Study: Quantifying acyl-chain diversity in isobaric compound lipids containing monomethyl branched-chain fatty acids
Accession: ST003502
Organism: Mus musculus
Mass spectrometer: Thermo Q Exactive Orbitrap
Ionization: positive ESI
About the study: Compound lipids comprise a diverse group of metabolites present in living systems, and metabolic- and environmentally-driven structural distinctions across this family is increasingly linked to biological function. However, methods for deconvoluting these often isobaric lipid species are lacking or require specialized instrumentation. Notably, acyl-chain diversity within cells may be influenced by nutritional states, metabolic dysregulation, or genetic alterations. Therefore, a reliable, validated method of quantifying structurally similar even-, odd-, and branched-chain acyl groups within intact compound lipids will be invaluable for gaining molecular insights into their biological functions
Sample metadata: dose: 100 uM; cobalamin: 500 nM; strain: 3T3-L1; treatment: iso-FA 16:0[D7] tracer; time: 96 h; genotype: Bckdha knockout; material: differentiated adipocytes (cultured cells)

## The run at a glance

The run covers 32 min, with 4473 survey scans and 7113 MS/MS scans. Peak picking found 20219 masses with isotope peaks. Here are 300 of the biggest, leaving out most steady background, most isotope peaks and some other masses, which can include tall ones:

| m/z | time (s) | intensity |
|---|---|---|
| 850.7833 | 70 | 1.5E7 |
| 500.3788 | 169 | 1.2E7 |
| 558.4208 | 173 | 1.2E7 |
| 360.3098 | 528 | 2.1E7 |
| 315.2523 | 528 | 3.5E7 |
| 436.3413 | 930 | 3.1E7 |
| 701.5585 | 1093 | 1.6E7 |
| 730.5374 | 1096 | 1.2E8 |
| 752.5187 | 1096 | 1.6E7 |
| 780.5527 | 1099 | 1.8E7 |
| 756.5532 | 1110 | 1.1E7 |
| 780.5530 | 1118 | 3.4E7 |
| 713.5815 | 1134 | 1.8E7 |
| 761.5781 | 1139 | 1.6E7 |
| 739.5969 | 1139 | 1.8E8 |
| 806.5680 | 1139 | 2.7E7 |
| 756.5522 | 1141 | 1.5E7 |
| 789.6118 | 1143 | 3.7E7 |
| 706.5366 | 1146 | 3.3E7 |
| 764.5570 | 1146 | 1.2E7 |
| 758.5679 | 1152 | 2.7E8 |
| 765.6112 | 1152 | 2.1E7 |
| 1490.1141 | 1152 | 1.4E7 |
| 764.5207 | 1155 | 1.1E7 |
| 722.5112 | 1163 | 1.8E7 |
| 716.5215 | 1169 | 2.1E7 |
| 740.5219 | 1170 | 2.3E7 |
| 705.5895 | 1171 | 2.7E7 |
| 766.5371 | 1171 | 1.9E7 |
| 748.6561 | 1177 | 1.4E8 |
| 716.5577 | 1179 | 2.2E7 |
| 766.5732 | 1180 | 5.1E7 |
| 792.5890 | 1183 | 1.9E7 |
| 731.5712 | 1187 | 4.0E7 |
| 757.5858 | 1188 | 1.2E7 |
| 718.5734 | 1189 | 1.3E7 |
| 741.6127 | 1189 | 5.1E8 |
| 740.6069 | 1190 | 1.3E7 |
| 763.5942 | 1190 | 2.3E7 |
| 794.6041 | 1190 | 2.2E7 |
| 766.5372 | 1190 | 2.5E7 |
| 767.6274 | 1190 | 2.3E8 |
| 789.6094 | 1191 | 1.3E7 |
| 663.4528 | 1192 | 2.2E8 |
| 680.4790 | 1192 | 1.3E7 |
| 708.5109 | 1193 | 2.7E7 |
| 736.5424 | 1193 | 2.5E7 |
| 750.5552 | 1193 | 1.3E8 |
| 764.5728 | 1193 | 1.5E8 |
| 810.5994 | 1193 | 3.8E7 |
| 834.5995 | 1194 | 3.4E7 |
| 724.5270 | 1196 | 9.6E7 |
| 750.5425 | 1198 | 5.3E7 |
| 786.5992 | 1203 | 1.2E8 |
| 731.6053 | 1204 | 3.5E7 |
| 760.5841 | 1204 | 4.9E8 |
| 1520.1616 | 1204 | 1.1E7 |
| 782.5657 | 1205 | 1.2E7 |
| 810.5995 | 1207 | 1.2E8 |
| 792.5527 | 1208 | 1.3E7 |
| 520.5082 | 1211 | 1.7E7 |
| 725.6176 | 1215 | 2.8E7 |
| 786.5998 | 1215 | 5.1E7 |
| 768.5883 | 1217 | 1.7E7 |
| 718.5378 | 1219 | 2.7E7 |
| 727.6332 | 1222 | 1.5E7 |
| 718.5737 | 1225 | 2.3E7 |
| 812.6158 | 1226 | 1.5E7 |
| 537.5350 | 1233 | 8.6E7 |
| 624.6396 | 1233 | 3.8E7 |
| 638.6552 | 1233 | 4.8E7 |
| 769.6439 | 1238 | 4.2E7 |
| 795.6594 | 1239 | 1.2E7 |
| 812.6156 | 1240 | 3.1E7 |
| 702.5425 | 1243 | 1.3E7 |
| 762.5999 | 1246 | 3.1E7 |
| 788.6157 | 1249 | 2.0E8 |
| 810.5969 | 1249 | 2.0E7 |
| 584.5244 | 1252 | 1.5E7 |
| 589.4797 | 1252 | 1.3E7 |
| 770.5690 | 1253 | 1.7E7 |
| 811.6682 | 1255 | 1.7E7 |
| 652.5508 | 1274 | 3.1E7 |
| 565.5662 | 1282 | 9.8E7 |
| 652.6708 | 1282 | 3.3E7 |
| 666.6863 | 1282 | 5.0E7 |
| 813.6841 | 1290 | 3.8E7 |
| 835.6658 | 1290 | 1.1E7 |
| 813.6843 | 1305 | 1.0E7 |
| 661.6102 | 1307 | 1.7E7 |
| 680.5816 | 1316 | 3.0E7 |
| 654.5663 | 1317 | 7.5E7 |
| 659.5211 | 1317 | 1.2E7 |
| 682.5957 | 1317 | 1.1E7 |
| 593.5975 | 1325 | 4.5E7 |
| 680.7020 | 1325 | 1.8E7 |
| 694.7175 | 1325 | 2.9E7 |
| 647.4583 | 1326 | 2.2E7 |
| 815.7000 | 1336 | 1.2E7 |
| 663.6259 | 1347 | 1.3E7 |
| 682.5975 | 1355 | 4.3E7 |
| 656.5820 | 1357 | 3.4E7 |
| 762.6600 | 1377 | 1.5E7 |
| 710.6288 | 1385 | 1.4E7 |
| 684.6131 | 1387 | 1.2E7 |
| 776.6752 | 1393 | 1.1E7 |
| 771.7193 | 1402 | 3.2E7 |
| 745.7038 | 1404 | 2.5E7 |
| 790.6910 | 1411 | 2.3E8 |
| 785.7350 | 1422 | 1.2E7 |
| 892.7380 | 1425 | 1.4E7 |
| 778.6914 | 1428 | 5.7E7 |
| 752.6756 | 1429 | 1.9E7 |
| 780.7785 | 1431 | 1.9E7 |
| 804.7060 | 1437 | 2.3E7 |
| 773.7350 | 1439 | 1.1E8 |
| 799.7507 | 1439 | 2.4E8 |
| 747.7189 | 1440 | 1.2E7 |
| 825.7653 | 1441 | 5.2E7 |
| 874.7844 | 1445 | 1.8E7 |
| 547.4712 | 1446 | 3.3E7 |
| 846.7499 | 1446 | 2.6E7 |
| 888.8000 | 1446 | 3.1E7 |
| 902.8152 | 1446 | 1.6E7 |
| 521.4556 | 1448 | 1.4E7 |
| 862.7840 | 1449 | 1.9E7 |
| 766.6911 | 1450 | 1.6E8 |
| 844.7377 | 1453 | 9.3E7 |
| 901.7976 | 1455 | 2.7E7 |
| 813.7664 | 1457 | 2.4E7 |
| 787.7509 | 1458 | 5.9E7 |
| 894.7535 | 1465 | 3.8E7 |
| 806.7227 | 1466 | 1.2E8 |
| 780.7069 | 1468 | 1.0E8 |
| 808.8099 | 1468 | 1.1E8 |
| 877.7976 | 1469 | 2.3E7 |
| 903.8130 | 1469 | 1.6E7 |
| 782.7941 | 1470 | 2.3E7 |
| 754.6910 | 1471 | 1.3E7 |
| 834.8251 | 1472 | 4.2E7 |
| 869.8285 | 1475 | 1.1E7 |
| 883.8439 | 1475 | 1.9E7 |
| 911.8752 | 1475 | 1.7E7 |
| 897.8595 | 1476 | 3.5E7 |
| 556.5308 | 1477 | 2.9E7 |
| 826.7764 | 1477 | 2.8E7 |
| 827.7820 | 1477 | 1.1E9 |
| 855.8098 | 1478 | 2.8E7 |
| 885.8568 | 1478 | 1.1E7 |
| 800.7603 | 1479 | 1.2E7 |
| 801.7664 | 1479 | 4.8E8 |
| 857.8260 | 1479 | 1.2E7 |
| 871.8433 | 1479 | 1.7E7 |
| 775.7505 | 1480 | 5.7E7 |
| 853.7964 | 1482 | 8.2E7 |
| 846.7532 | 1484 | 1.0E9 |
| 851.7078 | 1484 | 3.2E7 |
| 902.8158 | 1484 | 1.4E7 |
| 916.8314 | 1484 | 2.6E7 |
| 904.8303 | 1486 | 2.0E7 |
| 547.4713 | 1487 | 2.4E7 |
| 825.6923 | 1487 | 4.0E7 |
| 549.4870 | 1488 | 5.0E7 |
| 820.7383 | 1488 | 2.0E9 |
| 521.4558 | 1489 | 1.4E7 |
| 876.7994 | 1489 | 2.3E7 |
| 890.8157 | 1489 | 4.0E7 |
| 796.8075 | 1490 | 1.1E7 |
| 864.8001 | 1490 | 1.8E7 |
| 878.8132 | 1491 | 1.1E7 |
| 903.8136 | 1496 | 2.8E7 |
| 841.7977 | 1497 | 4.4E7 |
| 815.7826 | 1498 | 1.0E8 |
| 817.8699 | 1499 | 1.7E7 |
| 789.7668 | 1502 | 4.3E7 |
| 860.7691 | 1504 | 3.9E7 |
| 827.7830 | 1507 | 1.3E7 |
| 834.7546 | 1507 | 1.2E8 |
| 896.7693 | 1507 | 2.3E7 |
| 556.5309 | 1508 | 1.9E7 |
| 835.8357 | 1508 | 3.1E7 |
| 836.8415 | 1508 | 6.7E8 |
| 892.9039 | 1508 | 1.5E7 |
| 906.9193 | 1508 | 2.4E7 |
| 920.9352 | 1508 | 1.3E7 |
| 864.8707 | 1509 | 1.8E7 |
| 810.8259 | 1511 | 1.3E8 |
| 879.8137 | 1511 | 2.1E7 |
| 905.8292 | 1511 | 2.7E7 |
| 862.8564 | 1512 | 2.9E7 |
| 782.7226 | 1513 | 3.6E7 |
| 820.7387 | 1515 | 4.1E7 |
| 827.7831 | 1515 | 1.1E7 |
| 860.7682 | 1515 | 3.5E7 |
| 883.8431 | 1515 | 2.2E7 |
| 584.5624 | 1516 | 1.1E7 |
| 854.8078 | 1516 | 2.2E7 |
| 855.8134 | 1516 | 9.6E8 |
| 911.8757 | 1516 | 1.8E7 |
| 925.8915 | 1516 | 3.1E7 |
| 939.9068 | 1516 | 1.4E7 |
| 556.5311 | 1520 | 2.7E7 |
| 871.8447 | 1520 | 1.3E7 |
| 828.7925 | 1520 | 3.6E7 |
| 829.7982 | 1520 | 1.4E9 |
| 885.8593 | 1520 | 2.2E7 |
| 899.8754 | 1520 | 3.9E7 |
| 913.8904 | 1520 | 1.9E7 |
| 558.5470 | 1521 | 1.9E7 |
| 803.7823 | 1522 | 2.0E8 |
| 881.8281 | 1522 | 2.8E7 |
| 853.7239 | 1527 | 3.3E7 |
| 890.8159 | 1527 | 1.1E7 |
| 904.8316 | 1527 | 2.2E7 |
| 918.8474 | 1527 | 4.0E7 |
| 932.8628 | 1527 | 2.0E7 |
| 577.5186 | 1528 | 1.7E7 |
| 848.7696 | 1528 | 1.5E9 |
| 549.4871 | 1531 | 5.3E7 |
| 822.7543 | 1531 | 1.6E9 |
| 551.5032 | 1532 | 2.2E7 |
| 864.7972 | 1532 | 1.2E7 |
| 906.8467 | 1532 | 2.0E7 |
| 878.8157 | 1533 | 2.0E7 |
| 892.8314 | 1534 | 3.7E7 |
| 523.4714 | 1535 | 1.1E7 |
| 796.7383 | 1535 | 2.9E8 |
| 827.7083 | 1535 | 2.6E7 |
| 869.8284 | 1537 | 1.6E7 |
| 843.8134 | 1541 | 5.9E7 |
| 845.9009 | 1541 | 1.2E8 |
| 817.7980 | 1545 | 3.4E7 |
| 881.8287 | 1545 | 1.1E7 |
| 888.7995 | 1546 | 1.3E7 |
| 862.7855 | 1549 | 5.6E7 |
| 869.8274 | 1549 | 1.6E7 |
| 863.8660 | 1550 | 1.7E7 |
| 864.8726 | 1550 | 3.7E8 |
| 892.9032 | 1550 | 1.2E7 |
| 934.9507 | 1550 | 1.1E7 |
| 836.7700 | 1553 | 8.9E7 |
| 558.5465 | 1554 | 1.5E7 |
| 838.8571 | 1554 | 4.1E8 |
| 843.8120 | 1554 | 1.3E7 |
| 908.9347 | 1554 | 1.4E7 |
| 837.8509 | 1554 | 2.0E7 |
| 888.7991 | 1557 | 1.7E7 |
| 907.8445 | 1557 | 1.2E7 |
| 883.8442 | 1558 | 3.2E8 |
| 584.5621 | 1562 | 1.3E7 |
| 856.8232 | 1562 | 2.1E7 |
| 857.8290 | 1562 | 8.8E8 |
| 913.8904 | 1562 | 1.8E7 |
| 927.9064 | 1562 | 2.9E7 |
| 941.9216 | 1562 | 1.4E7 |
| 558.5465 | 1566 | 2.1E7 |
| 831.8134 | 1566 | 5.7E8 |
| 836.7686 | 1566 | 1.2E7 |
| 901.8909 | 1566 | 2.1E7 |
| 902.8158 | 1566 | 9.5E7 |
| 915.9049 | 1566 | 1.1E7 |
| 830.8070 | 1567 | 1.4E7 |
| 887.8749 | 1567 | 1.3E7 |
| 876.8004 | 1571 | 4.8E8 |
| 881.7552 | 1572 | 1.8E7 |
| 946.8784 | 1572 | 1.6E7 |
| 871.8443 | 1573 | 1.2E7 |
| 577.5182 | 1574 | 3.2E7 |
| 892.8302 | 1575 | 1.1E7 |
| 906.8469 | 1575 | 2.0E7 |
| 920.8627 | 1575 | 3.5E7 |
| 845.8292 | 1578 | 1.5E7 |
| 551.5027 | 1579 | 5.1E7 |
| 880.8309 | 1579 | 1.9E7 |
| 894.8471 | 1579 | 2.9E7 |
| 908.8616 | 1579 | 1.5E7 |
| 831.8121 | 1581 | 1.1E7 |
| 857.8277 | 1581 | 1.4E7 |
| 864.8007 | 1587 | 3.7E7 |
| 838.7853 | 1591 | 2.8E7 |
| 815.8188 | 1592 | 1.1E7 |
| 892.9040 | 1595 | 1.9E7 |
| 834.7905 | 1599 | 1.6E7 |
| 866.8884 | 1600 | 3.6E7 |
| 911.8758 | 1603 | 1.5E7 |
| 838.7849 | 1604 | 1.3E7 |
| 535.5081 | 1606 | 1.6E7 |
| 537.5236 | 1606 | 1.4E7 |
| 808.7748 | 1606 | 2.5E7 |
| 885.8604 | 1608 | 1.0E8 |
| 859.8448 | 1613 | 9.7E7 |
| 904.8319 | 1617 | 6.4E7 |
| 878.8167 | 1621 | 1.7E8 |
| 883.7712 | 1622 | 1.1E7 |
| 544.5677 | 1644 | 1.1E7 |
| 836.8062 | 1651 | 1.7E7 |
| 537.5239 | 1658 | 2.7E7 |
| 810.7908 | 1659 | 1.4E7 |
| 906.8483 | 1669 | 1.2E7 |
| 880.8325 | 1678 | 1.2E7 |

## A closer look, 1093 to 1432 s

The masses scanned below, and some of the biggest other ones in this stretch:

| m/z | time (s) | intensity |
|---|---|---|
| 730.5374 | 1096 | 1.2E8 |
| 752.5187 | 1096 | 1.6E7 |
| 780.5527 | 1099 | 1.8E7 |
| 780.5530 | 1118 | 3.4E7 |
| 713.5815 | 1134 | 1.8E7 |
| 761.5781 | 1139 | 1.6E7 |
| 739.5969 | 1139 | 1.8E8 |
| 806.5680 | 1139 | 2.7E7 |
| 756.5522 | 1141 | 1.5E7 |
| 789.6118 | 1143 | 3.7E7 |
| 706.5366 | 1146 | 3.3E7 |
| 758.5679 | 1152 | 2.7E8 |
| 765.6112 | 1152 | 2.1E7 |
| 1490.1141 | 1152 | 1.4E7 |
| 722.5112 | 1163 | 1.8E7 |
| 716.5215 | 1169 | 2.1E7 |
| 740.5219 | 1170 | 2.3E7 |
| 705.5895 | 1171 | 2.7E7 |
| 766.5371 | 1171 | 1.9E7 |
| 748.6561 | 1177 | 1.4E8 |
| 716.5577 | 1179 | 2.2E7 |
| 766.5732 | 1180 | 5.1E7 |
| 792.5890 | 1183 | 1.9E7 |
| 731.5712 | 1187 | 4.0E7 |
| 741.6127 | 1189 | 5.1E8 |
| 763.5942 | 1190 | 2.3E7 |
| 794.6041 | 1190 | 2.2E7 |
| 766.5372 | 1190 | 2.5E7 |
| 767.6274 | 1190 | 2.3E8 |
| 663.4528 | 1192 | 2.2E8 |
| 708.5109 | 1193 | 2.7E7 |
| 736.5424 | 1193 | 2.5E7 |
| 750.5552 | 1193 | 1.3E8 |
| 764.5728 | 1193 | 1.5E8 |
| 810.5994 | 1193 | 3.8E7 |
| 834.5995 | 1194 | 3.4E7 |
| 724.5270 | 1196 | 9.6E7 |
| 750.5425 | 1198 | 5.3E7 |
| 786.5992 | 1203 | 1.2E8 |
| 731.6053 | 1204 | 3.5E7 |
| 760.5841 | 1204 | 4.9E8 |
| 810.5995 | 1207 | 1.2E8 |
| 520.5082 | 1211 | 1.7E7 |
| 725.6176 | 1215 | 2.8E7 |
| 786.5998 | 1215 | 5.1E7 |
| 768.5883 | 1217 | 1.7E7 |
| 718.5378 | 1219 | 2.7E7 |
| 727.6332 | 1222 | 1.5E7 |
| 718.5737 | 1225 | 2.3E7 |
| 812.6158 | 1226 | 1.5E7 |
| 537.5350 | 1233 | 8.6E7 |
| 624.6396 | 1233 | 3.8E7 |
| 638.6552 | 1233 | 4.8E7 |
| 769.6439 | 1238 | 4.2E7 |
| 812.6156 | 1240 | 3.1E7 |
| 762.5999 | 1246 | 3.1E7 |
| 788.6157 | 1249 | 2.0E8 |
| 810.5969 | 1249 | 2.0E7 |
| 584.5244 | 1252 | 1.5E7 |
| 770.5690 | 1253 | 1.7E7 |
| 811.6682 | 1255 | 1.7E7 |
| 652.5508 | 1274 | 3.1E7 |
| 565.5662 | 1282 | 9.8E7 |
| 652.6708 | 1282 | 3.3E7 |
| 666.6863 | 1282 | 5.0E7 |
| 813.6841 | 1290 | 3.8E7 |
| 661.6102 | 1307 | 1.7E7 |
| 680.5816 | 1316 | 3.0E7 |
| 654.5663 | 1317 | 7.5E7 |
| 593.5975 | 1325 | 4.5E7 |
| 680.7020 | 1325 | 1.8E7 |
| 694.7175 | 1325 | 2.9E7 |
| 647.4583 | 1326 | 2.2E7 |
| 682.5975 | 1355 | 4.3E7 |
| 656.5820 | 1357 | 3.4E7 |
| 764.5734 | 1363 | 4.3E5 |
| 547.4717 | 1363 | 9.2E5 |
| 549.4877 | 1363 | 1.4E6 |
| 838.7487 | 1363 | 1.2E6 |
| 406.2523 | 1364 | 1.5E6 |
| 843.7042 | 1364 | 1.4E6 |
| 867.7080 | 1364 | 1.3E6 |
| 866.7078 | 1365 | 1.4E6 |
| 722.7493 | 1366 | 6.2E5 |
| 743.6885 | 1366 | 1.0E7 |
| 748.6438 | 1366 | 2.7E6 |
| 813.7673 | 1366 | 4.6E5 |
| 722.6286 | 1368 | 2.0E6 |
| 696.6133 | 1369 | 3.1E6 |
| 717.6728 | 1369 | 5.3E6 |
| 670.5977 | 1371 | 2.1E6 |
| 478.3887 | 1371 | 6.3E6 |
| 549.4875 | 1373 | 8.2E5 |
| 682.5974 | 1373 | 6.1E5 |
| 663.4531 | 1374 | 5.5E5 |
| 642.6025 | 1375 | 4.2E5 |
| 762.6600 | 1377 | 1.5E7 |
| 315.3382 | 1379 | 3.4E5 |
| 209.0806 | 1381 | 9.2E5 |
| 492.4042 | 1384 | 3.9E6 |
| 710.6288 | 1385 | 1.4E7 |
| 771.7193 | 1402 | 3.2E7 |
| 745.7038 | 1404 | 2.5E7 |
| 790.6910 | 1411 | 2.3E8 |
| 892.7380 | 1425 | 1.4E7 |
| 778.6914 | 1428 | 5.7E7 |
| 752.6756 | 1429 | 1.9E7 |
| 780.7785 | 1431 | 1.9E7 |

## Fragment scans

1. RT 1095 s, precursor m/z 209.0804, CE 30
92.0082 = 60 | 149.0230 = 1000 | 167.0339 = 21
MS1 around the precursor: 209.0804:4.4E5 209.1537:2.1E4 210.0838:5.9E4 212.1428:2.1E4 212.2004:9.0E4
C11H13O4+; most likely C11H12O4 as [M+H]+. No structure assigned.
Ranked candidates for C11H12O4 [M+H]+: 2-propoxycarbonylbenzoic acid, CCCOC(=O)c1ccccc1C(=O)O 0.27; none of these 0.73

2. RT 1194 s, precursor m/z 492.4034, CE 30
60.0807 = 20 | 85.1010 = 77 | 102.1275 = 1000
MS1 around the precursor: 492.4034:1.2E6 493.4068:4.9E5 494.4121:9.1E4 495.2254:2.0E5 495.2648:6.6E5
Tentative composition C30H54NO4+.

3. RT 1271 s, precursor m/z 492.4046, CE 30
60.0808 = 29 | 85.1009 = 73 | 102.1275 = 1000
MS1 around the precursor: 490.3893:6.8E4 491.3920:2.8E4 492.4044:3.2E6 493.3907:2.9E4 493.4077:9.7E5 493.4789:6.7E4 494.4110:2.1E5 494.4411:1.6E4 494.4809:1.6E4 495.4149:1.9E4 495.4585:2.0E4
Tentative composition C30H54NO4+.

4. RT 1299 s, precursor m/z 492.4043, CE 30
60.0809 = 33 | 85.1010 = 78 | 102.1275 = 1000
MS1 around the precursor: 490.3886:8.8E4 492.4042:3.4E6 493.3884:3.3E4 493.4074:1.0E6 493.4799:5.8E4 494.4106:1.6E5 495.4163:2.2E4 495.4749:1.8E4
Tentative composition C30H54NO4+.

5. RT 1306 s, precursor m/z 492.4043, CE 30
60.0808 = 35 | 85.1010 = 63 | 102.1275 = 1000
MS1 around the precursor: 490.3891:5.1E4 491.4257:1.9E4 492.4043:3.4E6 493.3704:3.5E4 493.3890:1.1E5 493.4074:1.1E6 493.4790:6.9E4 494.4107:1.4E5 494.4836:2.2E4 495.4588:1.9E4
Tentative composition C30H54NO4+.

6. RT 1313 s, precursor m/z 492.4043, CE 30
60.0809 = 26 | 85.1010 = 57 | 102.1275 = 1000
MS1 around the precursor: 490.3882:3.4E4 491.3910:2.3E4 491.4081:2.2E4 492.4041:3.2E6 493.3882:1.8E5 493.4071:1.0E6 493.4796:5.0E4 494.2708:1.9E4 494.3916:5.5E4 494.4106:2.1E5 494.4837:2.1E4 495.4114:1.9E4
Tentative composition C30H54NO4+.

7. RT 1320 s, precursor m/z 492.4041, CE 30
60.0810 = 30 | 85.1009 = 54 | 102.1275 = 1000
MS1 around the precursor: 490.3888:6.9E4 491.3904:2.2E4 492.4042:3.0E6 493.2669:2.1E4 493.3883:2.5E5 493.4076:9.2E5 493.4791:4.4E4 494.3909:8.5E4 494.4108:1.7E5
Tentative composition C30H54NO4+.

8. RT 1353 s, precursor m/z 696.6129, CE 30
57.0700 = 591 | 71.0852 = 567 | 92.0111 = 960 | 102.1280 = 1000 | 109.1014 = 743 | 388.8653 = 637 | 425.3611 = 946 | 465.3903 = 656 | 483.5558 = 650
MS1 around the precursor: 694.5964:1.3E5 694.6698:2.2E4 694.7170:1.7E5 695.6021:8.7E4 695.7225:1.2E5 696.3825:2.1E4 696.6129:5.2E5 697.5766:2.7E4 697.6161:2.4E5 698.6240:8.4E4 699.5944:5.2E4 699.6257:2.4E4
Tentative composition C42H82NO6+.

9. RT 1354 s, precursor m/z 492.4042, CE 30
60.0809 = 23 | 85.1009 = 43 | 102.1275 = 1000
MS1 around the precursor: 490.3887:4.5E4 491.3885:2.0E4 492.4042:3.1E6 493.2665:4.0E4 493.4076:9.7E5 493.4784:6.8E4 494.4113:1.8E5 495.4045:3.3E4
Tentative composition C30H54NO4+.

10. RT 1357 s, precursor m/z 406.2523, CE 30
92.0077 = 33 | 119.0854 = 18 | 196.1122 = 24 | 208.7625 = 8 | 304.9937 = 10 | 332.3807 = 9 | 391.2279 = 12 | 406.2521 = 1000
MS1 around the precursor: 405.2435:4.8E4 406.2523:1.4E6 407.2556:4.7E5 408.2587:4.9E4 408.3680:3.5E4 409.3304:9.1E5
Tentative composition C30H32N+.

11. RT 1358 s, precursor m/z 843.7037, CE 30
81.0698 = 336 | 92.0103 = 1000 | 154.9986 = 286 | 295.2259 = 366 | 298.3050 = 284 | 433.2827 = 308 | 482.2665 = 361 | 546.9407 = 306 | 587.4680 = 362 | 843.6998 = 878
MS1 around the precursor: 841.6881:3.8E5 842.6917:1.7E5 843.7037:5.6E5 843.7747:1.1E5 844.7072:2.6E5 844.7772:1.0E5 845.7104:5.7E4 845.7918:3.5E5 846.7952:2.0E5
Composition C51H96NaO7+; not identified further. This scan alone may not settle the call.

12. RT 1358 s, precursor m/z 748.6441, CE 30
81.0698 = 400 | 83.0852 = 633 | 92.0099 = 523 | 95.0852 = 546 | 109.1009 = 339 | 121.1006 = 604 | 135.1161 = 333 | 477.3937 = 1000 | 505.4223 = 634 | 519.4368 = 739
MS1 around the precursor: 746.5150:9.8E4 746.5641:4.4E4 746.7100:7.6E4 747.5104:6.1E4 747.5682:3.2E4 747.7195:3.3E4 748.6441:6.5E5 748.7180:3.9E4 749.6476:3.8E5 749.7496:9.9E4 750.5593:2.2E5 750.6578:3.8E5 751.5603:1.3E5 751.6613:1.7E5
C46H86NO6+; most likely C46H82O6 as [M+NH4]+. No structure assigned. Class: Glycerolipids.

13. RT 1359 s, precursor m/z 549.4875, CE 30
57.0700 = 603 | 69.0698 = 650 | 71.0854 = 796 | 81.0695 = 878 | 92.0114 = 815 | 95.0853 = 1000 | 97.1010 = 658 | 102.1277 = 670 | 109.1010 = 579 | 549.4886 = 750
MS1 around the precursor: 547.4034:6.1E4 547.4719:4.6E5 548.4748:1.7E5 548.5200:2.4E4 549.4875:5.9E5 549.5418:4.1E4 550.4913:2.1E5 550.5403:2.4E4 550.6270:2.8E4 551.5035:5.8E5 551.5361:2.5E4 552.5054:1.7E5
C35H65O4+; most likely C35H66O5 as [M+H-H2O]+. No structure assigned. Class: Glycerolipids. This scan alone may not settle the call.

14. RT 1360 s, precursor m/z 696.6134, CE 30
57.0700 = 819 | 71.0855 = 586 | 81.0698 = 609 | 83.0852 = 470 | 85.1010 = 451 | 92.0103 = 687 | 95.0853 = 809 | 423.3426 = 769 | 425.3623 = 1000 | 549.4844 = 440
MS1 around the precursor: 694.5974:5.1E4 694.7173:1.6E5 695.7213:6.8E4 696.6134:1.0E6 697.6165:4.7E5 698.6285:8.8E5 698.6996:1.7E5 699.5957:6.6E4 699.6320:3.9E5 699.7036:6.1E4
Composition C42H82NO6+; not identified further.

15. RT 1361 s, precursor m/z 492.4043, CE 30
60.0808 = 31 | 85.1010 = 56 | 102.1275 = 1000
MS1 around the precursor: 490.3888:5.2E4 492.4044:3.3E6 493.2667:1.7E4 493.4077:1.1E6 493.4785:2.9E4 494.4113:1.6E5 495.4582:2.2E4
Tentative composition C30H54NO4+.

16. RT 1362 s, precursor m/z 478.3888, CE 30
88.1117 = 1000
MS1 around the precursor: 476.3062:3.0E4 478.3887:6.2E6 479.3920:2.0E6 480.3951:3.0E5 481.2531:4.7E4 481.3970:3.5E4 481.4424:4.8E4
Tentative composition C29H52NO4+.

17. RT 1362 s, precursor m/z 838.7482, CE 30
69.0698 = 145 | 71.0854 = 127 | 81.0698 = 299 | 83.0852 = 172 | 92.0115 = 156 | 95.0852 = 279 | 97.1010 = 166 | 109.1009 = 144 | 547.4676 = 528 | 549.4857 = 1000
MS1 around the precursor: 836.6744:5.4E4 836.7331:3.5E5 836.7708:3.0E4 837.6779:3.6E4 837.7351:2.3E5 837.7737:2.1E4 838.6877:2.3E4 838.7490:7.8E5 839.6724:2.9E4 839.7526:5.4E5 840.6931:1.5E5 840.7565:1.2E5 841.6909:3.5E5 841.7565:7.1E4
Tentative composition C51H100NO7+.

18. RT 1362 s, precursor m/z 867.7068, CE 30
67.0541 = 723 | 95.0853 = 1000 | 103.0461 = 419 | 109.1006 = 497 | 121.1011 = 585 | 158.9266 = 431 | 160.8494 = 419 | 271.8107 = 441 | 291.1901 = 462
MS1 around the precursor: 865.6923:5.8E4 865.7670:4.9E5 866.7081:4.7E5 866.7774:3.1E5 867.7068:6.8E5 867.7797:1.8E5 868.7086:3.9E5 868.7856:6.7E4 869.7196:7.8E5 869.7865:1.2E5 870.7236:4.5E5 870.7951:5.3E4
Tentative composition C53H96NaO7+.

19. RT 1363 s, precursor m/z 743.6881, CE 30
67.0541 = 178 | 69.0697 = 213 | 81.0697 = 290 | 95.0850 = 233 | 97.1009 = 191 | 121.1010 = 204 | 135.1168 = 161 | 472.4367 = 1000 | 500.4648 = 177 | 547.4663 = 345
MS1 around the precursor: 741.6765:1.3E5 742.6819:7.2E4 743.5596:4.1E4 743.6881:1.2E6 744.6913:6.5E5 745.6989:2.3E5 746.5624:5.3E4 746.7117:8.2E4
Low-mass fragments fit 121.1010 C9H13+, 97.1009 C7H13+, 95.0850 C7H11+, 81.0697 C6H9+, 69.0697 C5H9+. Formula: undetermined. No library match.

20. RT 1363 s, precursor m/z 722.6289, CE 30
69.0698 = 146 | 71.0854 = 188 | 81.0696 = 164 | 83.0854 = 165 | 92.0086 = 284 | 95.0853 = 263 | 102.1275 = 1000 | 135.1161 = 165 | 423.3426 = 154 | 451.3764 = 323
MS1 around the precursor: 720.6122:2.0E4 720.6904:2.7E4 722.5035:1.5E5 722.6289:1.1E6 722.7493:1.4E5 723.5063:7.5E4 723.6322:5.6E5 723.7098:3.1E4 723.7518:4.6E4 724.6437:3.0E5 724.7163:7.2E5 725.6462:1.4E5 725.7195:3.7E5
Composition C44H84NO6+; not identified further.

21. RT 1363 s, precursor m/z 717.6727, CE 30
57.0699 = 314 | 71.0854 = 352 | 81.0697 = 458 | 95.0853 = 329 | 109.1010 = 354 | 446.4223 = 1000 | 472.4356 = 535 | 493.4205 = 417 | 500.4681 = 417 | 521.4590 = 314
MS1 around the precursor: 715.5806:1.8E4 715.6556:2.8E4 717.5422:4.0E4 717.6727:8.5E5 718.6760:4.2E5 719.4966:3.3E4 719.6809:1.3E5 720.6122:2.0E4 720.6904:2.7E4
Low-mass fragments fit 109.1010 C8H13+, 95.0853 C7H11+, 81.0697 C6H9+, 71.0854 C5H11+, 57.0699 C4H9+. Formula: undetermined. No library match.

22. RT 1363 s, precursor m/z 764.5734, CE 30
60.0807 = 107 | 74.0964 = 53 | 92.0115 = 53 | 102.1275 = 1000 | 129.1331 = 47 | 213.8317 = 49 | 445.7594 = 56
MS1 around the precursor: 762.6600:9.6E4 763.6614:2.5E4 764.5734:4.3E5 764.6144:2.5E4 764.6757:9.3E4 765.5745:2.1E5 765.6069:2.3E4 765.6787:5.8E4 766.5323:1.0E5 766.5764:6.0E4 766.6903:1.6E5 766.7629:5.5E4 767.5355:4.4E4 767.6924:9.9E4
Low-mass fragments fit 102.1275 C6H16N+, 74.0964 C4H12N+, 60.0807 C3H10N+. Formula: undetermined. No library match.

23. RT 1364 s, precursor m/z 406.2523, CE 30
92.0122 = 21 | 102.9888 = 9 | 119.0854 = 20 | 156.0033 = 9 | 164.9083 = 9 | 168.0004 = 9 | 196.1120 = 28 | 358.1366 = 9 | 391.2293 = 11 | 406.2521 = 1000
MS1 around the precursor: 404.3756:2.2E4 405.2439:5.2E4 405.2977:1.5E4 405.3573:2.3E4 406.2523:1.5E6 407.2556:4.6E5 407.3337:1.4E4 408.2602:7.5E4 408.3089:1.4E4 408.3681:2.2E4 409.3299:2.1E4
Likely diAMS, CC(C)(c1ccccc1)c1ccc(Nc2ccc(C(C)(C)c3ccccc3)cc2)cc1 (C30H31N, [M+H]+).

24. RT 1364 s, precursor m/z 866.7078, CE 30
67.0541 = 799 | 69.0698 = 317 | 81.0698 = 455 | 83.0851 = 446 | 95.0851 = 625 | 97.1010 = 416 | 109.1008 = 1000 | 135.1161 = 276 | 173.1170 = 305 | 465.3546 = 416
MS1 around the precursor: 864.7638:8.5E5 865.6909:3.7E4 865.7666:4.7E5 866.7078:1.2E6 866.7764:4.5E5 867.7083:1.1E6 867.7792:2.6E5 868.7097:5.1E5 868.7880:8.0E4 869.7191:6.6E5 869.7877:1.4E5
Low-mass fragments fit 109.1008 C8H13+, 95.0851 C7H11+, 83.0851 C6H11+, 81.0698 C6H9+, 67.0541 C5H7+. Formula: undetermined. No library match.

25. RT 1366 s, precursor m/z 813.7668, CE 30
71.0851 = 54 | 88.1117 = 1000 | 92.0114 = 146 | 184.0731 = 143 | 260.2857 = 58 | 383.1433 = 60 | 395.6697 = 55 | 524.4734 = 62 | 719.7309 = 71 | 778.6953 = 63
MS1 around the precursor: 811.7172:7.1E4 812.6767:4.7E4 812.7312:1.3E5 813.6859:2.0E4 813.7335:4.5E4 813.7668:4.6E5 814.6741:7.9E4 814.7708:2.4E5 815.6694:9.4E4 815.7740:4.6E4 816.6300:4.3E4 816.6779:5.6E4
Low-mass fragments fit 88.1117 C5H14N+, 71.0851 C5H11+. Formula: undetermined. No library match.

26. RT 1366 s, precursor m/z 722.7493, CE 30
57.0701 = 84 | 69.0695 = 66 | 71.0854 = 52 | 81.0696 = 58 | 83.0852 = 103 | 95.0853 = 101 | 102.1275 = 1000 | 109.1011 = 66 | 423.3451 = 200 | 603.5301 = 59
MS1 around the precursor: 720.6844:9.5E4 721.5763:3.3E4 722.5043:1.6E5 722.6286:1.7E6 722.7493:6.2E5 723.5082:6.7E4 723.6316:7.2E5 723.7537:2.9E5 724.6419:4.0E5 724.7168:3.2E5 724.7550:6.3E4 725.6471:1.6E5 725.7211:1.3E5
Low-mass fragments fit 109.1011 C8H13+, 102.1275 C6H16N+, 95.0853 C7H11+, 83.0852 C6H11+, 57.0701 C4H9+. Tentative formulas, best first: C46H96N3O2+ 0.22. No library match. The spectrum may be mixed.

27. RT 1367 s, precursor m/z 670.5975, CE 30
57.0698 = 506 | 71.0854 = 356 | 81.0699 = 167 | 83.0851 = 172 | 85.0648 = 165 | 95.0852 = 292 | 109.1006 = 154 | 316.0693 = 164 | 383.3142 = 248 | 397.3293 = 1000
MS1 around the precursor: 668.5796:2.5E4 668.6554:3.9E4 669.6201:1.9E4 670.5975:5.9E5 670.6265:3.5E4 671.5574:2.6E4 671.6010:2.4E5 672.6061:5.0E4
C40H80NO6+; most likely C40H76O6 as [M+NH4]+. No structure assigned.

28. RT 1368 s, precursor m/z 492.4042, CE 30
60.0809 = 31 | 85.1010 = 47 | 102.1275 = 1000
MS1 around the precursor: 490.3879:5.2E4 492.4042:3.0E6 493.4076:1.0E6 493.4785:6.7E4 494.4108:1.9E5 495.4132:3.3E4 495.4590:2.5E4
Tentative composition C30H54NO4+.

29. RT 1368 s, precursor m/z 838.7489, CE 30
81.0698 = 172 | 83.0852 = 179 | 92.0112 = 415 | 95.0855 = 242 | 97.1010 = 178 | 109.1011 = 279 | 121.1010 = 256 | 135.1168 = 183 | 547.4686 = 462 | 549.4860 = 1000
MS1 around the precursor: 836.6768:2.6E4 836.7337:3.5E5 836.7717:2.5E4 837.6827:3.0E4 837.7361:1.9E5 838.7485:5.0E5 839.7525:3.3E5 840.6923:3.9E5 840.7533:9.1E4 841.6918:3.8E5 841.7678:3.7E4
Tentative composition C51H100NO7+.

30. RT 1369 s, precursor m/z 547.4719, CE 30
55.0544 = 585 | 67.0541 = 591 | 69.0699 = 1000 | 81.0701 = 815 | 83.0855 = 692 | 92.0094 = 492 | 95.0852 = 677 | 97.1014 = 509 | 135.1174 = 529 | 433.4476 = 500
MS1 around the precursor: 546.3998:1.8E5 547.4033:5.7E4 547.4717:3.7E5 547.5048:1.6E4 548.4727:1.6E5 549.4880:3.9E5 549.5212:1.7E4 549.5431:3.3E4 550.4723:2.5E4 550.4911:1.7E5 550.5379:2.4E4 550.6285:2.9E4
Composition C35H63O4+; not identified further.

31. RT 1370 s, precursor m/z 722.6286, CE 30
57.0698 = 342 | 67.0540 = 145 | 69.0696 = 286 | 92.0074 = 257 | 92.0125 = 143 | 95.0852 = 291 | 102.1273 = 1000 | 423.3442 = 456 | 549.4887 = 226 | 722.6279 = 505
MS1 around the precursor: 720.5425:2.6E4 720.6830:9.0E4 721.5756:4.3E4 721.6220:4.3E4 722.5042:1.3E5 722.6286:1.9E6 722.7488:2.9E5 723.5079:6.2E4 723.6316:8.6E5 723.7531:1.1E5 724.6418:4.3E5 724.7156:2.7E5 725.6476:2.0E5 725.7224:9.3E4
Tentative composition C44H84NO6+.

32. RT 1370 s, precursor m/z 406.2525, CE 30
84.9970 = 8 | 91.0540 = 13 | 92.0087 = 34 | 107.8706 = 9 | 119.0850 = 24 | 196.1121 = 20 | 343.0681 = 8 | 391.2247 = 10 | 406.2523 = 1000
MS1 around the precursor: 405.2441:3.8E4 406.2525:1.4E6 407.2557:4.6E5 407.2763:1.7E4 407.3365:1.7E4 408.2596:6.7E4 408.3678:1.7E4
Tentatively diAMS, CC(C)(c1ccccc1)c1ccc(Nc2ccc(C(C)(C)c3ccccc3)cc2)cc1 (C30H31N, [M+H]+).

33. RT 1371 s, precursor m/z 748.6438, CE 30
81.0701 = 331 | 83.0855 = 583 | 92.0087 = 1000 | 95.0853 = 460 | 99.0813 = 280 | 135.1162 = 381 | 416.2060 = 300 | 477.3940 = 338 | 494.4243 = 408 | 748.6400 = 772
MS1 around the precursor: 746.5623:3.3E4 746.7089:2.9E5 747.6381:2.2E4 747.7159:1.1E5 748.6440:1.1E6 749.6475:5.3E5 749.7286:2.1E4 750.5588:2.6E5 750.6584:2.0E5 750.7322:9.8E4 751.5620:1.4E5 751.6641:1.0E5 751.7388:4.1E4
Tentative composition C46H86NO6+.

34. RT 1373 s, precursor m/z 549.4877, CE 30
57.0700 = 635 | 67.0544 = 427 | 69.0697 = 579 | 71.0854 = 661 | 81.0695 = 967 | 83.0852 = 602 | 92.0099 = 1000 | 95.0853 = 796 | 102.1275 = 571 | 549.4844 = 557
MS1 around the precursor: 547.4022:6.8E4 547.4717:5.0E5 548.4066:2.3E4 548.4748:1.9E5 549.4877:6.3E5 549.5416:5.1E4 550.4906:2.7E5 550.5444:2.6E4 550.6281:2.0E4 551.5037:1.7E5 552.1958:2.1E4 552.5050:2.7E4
C35H65O4+; most likely C35H66O5 as [M+H-H2O]+. No structure assigned. This scan alone may not settle the call.

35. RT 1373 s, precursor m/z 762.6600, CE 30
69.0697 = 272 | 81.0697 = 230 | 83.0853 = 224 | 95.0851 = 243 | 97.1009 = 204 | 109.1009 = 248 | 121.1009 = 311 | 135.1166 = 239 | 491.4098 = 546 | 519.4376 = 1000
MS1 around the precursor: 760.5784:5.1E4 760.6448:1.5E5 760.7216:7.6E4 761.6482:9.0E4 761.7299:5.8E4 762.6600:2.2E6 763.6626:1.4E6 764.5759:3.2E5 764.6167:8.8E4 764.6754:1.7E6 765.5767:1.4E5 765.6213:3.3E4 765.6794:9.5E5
Lipid: TG 44:3 (C47H84O6, [M+NH4]+). Only the total of carbons and double bonds is known.

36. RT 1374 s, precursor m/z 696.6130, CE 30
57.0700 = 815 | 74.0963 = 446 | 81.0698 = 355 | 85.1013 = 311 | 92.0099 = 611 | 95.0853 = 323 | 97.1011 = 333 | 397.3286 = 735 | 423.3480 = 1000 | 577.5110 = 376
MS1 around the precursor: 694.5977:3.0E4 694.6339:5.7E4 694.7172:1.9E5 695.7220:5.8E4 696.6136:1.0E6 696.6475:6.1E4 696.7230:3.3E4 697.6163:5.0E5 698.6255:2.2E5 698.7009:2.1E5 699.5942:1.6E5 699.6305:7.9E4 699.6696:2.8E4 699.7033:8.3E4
Composition C42H82NO6+; not identified further. Class: Glycerolipids.

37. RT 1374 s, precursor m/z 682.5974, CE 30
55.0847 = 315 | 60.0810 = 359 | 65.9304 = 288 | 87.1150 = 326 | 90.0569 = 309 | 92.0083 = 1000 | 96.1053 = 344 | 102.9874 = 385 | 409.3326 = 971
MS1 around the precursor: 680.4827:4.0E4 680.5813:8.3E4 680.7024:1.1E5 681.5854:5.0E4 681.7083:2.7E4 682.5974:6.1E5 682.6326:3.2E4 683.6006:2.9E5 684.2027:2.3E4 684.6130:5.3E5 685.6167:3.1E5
Tentative composition C41H80NO6+. Some main peaks are unassigned, so the spectrum may be mixed.

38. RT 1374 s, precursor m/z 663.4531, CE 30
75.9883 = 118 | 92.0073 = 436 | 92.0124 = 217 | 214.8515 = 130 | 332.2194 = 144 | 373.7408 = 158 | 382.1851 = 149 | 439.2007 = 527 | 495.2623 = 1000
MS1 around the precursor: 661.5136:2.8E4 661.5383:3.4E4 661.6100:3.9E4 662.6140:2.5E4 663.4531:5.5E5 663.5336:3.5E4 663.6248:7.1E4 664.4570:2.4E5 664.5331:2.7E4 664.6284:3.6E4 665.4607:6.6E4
Composition C42H64O4P+; not identified further. This scan alone may not settle the call.

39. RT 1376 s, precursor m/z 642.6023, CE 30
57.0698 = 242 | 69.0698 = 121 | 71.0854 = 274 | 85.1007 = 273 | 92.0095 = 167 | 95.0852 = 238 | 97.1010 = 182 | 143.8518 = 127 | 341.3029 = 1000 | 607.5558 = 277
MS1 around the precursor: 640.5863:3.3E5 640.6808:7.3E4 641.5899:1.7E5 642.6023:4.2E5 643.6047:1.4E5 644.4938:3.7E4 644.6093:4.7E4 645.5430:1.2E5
Composition C39H80NO5+; not identified further.

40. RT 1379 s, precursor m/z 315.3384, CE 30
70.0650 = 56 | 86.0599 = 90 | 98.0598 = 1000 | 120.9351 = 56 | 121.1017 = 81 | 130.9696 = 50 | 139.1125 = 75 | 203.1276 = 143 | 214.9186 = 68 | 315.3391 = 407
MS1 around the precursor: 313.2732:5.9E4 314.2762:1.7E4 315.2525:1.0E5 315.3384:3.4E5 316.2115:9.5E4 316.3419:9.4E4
Low-mass fragments fit 98.0598 C5H8NO+, 86.0599 C4H8NO+, 70.0650 C4H8N+. Formula: undetermined. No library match.

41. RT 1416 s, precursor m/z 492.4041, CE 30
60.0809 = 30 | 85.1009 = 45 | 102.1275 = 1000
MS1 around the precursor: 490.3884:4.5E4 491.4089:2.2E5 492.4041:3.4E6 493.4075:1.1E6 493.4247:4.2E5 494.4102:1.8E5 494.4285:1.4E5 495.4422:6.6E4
Tentative composition C30H54NO4+.

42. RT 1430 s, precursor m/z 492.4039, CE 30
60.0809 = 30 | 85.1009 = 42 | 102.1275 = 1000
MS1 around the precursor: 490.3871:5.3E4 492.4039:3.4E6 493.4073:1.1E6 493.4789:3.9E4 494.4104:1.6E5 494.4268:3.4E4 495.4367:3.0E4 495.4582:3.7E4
Tentative composition C30H54NO4+.

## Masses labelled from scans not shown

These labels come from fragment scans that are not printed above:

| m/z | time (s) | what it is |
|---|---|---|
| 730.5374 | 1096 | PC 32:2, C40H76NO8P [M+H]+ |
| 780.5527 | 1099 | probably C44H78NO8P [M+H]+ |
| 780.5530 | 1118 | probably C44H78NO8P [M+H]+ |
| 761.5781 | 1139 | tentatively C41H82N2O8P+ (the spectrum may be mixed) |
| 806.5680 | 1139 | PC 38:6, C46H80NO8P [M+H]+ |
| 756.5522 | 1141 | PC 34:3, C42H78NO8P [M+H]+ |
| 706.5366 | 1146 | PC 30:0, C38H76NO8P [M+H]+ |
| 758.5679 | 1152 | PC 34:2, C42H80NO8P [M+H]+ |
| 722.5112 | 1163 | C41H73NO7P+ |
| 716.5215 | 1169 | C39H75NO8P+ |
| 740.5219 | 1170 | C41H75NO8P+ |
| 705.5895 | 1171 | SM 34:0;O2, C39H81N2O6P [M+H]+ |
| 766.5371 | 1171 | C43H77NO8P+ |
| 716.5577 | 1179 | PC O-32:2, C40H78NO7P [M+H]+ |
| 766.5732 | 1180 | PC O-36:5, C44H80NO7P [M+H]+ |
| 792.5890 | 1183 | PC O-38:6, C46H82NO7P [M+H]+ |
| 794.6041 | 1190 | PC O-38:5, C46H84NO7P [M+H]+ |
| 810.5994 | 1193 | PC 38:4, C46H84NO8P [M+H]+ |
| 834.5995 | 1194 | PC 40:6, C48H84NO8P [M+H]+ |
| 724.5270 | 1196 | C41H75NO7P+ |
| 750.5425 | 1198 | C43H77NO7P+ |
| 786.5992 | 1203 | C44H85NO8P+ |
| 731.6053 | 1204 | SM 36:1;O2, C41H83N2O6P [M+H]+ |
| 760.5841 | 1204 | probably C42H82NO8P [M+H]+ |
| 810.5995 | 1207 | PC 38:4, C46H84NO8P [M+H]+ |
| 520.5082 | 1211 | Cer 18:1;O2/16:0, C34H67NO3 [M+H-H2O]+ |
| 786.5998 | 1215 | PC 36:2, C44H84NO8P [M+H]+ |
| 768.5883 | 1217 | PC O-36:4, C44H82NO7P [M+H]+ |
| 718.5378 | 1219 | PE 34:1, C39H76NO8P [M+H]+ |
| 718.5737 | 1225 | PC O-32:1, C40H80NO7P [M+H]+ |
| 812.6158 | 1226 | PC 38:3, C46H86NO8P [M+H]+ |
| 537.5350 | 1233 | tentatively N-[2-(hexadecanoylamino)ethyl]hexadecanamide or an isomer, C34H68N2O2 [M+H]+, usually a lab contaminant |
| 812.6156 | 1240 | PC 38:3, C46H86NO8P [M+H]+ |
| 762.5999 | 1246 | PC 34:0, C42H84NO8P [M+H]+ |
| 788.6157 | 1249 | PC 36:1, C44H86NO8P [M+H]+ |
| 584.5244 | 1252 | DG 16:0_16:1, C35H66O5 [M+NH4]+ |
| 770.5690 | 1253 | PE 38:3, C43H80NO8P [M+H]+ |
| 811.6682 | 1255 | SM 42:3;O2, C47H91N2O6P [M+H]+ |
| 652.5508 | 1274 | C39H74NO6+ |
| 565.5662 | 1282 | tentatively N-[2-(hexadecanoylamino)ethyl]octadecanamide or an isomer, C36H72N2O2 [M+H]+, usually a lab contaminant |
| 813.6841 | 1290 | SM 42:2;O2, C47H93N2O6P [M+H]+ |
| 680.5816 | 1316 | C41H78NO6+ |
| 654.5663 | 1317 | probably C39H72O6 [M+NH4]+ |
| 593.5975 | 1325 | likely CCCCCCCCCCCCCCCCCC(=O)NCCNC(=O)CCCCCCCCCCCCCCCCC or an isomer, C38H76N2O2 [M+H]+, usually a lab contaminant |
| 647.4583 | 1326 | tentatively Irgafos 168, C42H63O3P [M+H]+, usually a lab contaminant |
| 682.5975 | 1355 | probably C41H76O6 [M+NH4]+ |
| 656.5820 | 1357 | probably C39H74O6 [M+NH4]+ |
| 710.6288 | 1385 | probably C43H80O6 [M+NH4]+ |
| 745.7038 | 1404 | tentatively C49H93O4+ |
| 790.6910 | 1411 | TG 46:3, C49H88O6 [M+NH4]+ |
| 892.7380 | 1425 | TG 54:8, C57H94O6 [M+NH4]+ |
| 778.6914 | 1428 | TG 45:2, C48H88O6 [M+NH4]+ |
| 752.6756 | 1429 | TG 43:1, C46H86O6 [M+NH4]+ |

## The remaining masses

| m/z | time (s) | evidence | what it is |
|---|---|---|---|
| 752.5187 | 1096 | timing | probably [M+Na]+ of the molecule that gives 730.5374 (PC 32:2) |
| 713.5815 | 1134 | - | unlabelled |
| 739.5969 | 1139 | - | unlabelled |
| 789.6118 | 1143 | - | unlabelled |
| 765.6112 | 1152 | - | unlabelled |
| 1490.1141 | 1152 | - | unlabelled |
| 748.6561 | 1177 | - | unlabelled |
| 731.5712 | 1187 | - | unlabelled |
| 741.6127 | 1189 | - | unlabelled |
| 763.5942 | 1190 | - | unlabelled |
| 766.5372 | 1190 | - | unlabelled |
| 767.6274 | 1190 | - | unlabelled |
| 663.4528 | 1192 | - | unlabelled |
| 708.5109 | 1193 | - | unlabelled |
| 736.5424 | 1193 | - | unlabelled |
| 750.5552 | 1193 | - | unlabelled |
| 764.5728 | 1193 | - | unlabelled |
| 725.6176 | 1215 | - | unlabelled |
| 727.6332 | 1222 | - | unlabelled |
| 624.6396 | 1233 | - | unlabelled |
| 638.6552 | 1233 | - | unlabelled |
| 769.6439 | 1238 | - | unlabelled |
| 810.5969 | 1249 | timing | probably [M+Na]+ of the molecule that gives 788.6157 (PC 36:1) |
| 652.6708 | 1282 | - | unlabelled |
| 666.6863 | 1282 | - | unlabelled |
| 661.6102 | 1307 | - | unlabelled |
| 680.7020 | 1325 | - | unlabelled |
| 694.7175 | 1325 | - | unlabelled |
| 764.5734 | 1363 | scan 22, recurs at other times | unlabelled (perhaps background, or a peak's tail) |
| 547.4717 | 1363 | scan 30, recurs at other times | C35H63O4+ (perhaps background, or a peak's tail) |
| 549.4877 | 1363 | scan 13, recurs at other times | probably C35H66O5 [M+H-H2O]+ (perhaps background, or a peak's tail) |
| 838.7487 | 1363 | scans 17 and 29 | tentatively C51H100NO7+ |
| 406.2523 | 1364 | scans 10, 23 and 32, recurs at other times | likely diAMS, C30H31N [M+H]+, usually a lab contaminant (perhaps background, or a peak's tail) |
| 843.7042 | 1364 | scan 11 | probably C51H96NaO7+ |
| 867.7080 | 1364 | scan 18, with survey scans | probably an isotope peak of 866.7078, and not the ion that its scan alone suggests |
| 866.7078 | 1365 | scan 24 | unlabelled |
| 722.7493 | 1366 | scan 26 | unlabelled |
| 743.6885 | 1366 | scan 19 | unlabelled |
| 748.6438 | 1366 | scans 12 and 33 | probably C46H82O6 [M+NH4]+ |
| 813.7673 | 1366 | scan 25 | unlabelled |
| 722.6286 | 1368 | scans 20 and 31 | C44H84NO6+ |
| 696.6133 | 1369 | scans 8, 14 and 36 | tentatively C42H82NO6+ |
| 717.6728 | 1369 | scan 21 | unlabelled |
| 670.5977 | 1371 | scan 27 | probably C40H76O6 [M+NH4]+ |
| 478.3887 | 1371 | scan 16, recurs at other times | tentatively C29H52NO4+ (perhaps background, or a peak's tail) |
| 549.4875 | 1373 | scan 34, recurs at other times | probably C35H66O5 [M+H-H2O]+ (perhaps background, or a peak's tail) |
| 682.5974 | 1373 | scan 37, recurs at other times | tentatively C41H80NO6+ (the spectrum may be mixed) (perhaps background, or a peak's tail) |
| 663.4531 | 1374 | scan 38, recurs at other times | probably C42H64O4P+ (perhaps background, or a peak's tail) |
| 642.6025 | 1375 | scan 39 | probably C39H80NO5+ |
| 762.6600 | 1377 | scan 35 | TG 44:3, C47H84O6 [M+NH4]+ |
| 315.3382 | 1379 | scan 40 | unlabelled |
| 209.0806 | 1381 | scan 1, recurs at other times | probably C11H12O4 [M+H]+ (perhaps background, or a peak's tail) |
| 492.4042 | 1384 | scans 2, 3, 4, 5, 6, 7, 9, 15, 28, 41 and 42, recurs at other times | tentatively C30H54NO4+ (perhaps background, or a peak's tail) |
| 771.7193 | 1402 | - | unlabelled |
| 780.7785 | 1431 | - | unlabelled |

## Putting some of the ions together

- At 1096 s, 2 masses probably come from one molecule, PC 32:2 (C40H76NO8P): 730.5374 [M+H]+ and 752.5187 [M+Na]+.
- At 1249 s, 2 masses probably come from one molecule, PC 36:1 (C44H86NO8P): 788.6157 [M+H]+ and 810.5969 [M+Na]+.